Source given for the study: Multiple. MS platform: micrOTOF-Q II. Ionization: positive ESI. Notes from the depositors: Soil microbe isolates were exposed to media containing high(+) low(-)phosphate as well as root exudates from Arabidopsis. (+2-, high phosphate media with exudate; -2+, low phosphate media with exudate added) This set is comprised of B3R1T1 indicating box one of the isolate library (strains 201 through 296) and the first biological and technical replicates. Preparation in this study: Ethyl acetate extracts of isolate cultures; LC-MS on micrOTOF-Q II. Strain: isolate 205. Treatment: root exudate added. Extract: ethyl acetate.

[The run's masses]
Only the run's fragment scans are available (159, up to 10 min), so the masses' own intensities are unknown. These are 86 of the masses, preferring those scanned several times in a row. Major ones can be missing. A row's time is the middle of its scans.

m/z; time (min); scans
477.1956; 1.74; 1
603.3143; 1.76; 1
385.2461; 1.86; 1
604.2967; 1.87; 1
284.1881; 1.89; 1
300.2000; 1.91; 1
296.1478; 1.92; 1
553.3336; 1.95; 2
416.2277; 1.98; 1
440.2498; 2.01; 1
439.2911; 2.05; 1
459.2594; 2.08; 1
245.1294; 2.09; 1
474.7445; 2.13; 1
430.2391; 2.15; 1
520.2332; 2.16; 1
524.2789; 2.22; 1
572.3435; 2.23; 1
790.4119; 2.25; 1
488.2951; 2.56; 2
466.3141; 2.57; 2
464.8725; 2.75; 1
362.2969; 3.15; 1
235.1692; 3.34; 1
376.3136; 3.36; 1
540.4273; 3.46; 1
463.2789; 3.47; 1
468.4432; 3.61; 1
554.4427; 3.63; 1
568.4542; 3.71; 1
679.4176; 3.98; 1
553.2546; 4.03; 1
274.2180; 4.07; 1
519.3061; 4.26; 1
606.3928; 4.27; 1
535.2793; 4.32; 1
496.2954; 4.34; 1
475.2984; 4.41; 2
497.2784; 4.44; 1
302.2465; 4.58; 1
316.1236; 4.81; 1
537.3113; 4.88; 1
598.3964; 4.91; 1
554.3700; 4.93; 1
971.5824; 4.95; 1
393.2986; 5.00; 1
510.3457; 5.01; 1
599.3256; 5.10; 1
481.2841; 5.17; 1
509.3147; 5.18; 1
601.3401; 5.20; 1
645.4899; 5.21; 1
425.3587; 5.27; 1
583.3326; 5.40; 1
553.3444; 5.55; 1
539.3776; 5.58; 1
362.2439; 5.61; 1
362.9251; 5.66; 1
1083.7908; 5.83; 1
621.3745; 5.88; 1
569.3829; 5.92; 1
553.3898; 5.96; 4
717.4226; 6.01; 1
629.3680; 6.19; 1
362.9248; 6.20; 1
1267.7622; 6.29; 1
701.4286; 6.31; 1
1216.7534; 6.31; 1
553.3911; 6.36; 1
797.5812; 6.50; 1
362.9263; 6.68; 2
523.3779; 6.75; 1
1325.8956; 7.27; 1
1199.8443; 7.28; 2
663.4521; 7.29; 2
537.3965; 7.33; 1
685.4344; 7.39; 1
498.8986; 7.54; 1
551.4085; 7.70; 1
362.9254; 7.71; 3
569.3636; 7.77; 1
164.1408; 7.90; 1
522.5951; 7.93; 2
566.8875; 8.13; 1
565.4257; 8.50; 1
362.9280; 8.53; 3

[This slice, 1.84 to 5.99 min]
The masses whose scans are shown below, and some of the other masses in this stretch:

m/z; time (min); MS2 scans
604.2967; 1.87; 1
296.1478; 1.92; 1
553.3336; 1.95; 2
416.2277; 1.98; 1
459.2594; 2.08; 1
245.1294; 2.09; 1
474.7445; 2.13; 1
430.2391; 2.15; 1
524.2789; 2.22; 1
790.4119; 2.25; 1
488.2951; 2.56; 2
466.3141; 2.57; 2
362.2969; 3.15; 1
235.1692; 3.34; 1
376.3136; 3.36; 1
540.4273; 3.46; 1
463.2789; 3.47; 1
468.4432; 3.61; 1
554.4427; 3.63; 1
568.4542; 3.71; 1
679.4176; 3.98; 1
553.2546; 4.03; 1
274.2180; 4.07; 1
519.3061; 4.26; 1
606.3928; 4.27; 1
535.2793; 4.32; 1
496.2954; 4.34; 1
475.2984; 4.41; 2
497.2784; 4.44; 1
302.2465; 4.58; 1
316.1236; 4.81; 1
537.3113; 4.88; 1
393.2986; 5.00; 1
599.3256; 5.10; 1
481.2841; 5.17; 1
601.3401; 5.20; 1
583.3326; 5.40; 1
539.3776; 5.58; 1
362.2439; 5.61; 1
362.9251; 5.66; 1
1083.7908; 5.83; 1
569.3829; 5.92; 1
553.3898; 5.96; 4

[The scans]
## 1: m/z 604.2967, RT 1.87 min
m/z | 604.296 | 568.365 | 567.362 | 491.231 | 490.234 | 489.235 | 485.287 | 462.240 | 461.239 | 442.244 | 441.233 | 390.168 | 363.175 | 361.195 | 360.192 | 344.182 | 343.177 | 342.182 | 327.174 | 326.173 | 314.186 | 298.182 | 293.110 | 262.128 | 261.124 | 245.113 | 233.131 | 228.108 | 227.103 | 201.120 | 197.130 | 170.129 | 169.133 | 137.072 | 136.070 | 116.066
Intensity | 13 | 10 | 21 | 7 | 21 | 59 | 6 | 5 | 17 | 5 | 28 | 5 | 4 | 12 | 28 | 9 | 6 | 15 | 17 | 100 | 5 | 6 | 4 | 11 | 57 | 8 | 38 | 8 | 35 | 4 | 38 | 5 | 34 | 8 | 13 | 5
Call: Fragments: 489.235 C24H33N4O7+, 261.124 C14H17N2O3+, 227.103 C10H15N2O4+. Likely beta-casochemotide-1, CC(C)C(NC(=O)C1CCCN1C(=O)C(N)Cc1ccc(O)cc1)C(=O)NC(CCC(=O)O)C(=O)N1CCCC1C(=O)O or a close isomer (C29H41N5O9, [M+H]+). Estimated probability 0.73.

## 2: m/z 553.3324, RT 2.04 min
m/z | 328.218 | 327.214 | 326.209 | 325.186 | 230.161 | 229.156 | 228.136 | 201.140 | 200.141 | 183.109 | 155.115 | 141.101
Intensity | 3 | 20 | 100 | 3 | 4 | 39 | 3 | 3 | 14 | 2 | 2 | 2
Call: Tentatively CCC(C)C(NC(=O)C(N)CC(N)=O)C(=O)N1CCCC1C(=O)N1CCCC1C(=O)NC(CC(C)C)C(=O)O or a related isomer (C26H44N6O7, [M+H]+). Estimated probability 0.52.

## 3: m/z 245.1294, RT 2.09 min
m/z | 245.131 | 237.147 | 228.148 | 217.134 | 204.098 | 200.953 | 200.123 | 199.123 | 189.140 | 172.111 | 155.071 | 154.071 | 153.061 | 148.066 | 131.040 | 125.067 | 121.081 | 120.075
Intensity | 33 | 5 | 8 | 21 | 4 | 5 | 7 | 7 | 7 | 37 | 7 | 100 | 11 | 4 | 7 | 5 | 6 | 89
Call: Composition C14H17N2O2+; not identified further. Some main peaks are unassigned, so the spectrum may be mixed.

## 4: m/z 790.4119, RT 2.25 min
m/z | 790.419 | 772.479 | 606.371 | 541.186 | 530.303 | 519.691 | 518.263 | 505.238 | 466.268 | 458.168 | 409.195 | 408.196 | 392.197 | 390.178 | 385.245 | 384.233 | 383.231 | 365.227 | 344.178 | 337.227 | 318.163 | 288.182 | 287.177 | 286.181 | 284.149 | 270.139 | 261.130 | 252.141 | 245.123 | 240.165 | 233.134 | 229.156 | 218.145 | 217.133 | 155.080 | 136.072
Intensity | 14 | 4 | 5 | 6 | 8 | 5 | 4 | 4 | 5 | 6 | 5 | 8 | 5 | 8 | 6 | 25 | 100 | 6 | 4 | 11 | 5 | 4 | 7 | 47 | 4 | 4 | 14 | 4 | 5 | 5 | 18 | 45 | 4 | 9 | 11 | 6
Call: Tentatively CCC(C)C(NC(=O)C1CCCN1C(=O)CNC(=O)C1CCCN1C(=O)C(Cc1ccccc1)NC(=O)C1CCCN1C(=O)C(N)Cc1ccc(O)cc1)C(=O)O or a related isomer (C41H55N7O9, [M+H]+). Estimated probability 0.65.

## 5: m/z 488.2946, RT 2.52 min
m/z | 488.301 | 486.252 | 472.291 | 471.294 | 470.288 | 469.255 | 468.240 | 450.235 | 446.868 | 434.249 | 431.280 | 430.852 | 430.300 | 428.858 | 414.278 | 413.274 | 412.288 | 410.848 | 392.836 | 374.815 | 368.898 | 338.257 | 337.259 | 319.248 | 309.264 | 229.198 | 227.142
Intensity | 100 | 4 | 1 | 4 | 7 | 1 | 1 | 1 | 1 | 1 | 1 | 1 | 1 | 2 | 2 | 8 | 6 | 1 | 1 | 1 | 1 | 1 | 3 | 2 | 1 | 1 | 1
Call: Ion formula probably C26H43NNaO6+. A better scan would help confirm this. Estimated probability 0.83.

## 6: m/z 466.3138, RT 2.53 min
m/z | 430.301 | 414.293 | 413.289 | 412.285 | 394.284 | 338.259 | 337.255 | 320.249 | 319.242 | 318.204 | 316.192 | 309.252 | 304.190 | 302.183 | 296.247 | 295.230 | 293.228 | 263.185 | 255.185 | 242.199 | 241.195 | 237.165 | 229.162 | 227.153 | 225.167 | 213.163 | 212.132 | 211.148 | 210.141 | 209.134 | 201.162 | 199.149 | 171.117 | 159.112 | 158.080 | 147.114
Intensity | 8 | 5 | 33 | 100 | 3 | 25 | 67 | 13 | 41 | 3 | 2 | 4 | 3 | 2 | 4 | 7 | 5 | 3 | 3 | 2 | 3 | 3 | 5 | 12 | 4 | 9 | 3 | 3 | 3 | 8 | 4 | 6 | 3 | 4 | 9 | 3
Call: Fragment formulas: 412.285 C26H38NO3+, 319.242 C24H31+, 213.163 C16H21+, 158.080 C7H12NO3+. Tentatively glycocholic acid, CC(CCC(=O)NCC(=O)O)C1CCC2C3C(O)CC4CC(O)CCC4(C)C3CC(O)C12C (C26H43NO6, [M+H]+). Estimated probability 0.55.
Ranked candidates for C26H43NO6 [M+H]+:
  glycocholic acid, CC(CCC(=O)NCC(=O)O)C1CCC2C3C(O)CC4CC(O)CCC4(C)C3CC(O)C12C (0.55)
  CC(CCC(=O)NCC(=O)O)C1CCC2C3(O)CCC4CC(O)CCC4(C)C3CC(O)C12C (0.13)
  CC(CCC(=O)NCC(=O)O)C1CCC2C3CC(O)C4CC(O)CCC4(C)C3CC(O)C12C (0.03)
  none of these (0.29)

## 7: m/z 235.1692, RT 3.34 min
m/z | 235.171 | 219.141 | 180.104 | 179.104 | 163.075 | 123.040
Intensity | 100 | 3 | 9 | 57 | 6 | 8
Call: C15H23O2+; most likely C15H22O2 as [M+H]+. No structure assigned.

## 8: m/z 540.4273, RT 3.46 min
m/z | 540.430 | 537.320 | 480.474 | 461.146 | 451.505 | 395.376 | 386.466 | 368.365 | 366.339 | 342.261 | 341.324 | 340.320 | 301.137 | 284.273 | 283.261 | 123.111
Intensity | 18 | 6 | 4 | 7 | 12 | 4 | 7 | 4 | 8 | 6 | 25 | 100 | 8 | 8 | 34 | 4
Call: C31H58NO6+; most likely C31H57NO6 as [M+H]+. No structure assigned. Estimated probability 0.77.
Ranked candidates for C31H57NO6 [M+H]+:
  CCCCCCCCCCCCCCCC(=O)OCCN1C(C)(C)CC(OC(=O)CCC(=O)O)CC1(C)C (in silico) (0.23)
  none of these (0.77)

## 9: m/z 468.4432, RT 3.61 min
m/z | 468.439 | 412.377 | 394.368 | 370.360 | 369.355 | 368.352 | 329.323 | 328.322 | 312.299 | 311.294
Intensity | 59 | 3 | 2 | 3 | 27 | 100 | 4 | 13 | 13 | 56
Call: Assigned ions: 368.352 C23H46NO2+, 328.322 C20H42NO2+, 311.294 C20H39O2+. Tentatively CCCCCCCCCCCCCCCCCC(=O)OCCN1C(C)(C)CC(O)CC1(C)C or a related isomer (C29H57NO3, [M+H]+). Estimated probability 0.63.

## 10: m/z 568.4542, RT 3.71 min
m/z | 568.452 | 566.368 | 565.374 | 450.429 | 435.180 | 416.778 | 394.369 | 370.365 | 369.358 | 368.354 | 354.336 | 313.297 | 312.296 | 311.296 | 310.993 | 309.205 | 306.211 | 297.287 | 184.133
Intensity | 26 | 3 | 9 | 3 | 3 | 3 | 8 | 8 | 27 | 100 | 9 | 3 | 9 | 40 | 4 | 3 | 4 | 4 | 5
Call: C33H62NO6+; most likely C33H61NO6 as [M+H]+. No structure assigned. Estimated probability 0.81.
Ranked candidates for C33H61NO6 [M+H]+:
  CCCCCCCCCCCCCCCCCC(=O)OCCN1C(C)(C)CC(OC(=O)CCC(=O)O)CC1(C)C (in silico) (0.21)
  none of these (0.79)

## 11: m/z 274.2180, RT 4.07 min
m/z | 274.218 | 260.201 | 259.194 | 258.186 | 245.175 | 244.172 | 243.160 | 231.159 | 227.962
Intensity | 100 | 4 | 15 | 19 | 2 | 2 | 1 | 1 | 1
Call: C18H28NO+; most likely C18H27NO as [M+H]+. No structure assigned. A better scan would help confirm this. Estimated probability 0.70.
Ranked candidates for C18H27NO [M+H]+:
  5,7-ditert-butyl-2-propan-2-yl-1,3-benzoxazole, CC(C)c1nc2cc(C(C)(C)C)cc(C(C)(C)C)c2o1 (0.20)
  CC(C)(C)c1cc(C2=NCCC2)cc(C(C)(C)C)c1O (in silico) (0.09)
  none of these (0.71)

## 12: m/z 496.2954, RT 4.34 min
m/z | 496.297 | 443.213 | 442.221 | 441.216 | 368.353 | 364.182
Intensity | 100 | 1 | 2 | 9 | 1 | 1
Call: Ion formula probably C28H44NNaO3P+. Another ion of the same compound would help confirm this.

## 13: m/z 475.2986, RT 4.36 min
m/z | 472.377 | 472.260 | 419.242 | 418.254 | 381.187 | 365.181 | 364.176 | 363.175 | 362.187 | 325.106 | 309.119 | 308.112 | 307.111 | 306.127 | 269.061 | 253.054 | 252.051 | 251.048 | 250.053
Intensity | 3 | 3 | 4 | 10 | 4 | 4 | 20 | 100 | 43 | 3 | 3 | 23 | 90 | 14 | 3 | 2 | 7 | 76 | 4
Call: Fragment formulas: 363.175 C20H28O4P+, 307.111 C16H20O4P+. Tentatively bis(2,4-ditert-butylphenyl) hydrogen phosphate, CC(C)(C)c1ccc(OP(=O)(O)Oc2ccc(C(C)(C)C)cc2C(C)(C)C)c(C(C)(C)C)c1 (C28H43O4P, [M+H]+). Estimated probability 0.69.
Ranked candidates for C28H43O4P [M+H]+:
  bis(2,4-ditert-butylphenyl) hydrogen phosphate, CC(C)(C)c1ccc(OP(=O)(O)Oc2ccc(C(C)(C)C)cc2C(C)(C)C)c(C(C)(C)C)c1 (0.69)
  none of these (0.31)

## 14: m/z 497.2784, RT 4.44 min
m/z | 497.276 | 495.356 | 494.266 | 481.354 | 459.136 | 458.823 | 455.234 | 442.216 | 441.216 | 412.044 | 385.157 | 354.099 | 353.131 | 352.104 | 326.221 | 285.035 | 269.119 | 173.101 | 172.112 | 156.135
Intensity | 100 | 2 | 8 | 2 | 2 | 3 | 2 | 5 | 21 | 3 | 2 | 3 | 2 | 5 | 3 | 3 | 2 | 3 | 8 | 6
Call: Appears at about the same time as scan 13, and the two masses fit one molecule, C28H43O4P, as [M+H]+ there and [M+Na]+ here. The ion is then C28H43NaO4P+.

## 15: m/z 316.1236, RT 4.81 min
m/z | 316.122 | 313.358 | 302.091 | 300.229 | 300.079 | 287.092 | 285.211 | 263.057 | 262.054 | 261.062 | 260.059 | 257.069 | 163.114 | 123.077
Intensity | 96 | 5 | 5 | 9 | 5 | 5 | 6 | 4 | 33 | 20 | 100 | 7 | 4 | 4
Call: [M+H]+ of C17H18ClN3O, probably Bumetrizole, Cc1cc(-n2nc3ccc(Cl)cc3n2)c(O)c(C(C)(C)C)c1. Estimated probability 0.86.
Ranked candidates for C17H18ClN3O [M+H]+:
  Bumetrizole, Cc1cc(-n2nc3ccc(Cl)cc3n2)c(O)c(C(C)(C)C)c1 (0.86)
  none of these (0.14)

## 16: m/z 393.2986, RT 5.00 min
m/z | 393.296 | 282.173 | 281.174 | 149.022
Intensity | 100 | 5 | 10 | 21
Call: Ion formula probably C24H41O4+. Estimated probability 0.51.

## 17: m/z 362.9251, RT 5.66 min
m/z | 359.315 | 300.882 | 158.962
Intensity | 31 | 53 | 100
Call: Reads as salt cluster ion. Estimated probability 0.80.

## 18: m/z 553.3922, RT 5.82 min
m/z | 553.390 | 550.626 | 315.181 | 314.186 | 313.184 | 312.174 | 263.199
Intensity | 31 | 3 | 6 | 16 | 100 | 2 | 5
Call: C30H58NaO5S+; most likely C30H58O5S as [M+Na]+. No structure assigned. Estimated probability 0.71.
Ranked candidates for C30H58O5S [M+Na]+:
  Didodecyl 3,3'-sulphinylbispropionate, CCCCCCCCCCCCOC(=O)CC[S+]([O-])CCC(=O)OCCCCCCCCCCCC (0.37)
  none of these (0.63)

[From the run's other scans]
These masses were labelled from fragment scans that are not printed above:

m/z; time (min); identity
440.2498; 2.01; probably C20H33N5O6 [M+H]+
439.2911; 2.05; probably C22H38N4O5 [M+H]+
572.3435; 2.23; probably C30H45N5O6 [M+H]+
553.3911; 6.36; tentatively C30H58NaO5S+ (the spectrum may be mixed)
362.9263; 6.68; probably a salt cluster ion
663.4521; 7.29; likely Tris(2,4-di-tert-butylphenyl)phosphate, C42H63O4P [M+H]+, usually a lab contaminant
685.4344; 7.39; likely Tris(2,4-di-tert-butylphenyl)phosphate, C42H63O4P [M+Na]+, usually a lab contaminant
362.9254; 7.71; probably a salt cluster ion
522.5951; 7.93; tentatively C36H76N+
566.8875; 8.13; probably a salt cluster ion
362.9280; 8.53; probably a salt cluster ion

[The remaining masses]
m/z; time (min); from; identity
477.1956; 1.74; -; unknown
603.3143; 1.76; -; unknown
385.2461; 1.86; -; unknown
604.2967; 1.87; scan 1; likely beta-casochemotide-1 or an isomer, C29H41N5O9 [M+H]+
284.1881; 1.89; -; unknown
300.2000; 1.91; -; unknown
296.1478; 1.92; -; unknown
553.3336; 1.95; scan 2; tentatively CCC(C)C(NC(=O)C(N)CC(N)=O)C(=O)N1CCCC1C(=O)N1CCCC1C(=O)NC(CC(C)C)C(=O)O or an isomer, C26H44N6O7 [M+H]+
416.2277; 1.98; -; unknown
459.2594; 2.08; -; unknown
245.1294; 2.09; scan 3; probably C14H17N2O2+ (the spectrum may be mixed)
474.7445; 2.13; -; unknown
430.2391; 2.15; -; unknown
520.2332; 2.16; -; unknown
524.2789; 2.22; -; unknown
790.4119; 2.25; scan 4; tentatively CCC(C)C(NC(=O)C1CCCN1C(=O)CNC(=O)C1CCCN1C(=O)C(Cc1ccccc1)NC(=O)C1CCCN1C(=O)C(N)Cc1ccc(O)cc1)C(=O)O or an isomer, C41H55N7O9 [M+H]+
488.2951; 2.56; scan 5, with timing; probably [M+Na]+ of the molecule that gives 466.3141 (tentatively glycocholic acid)
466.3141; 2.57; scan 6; tentatively glycocholic acid, C26H43NO6 [M+H]+
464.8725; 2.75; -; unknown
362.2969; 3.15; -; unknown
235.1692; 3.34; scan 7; probably C15H22O2 [M+H]+
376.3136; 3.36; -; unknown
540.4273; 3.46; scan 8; probably C31H57NO6 [M+H]+
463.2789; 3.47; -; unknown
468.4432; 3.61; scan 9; tentatively CCCCCCCCCCCCCCCCCC(=O)OCCN1C(C)(C)CC(O)CC1(C)C or an isomer, C29H57NO3 [M+H]+, usually a lab contaminant
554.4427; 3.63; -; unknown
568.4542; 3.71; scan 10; probably C33H61NO6 [M+H]+
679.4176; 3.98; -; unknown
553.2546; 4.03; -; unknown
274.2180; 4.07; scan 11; probably C18H27NO [M+H]+
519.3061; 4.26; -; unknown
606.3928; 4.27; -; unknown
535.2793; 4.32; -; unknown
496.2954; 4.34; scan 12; tentatively C28H44NNaO3P+
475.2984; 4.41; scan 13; tentatively bis(2,4-ditert-butylphenyl) hydrogen phosphate, C28H43O4P [M+H]+, usually a lab contaminant
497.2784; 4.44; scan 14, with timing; probably [M+Na]+ of the molecule that gives 475.2984 (C28H43O4P), usually a lab contaminant
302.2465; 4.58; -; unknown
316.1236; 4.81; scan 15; likely Bumetrizole, C17H18ClN3O [M+H]+, usually a lab contaminant
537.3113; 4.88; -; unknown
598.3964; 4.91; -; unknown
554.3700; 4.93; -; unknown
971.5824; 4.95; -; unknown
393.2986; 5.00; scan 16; tentatively C24H41O4+
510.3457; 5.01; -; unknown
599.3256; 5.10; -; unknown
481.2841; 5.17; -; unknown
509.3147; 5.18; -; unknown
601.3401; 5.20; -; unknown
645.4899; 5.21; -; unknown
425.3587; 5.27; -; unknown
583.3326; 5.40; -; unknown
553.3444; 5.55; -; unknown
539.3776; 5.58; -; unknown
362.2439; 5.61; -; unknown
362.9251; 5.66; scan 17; probably a salt cluster ion
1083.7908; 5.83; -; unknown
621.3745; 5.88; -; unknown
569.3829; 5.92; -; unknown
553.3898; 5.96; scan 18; probably C30H58O5S [M+Na]+
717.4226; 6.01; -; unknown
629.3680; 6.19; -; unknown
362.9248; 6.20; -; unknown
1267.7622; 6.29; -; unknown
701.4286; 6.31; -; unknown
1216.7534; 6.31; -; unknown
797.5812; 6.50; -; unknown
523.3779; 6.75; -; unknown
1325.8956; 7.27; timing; probably [2M+H]+ of the molecule that gives 663.4521 (likely Tris(2,4-di-tert-butylphenyl)phosphate), usually a lab contaminant
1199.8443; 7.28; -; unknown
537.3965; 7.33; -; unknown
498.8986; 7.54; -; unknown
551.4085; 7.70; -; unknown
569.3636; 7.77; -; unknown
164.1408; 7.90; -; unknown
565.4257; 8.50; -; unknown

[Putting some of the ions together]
- At 2.57 min, 2 masses probably come from one molecule, tentatively glycocholic acid (C26H43NO6): 466.3141 [M+H]+ and 488.2951 [M+Na]+.
- At 4.41 min, 2 masses probably come from one molecule, tentatively bis(2,4-ditert-butylphenyl) hydrogen phosphate (C28H43O4P), usually a lab contaminant: 475.2984 [M+H]+ and 497.2784 [M+Na]+.
- At 7.29 min, 2 masses probably come from one molecule, likely Tris(2,4-di-tert-butylphenyl)phosphate (C42H63O4P), usually a lab contaminant: 663.4521 [M+H]+ and 1325.8956 [2M+H]+.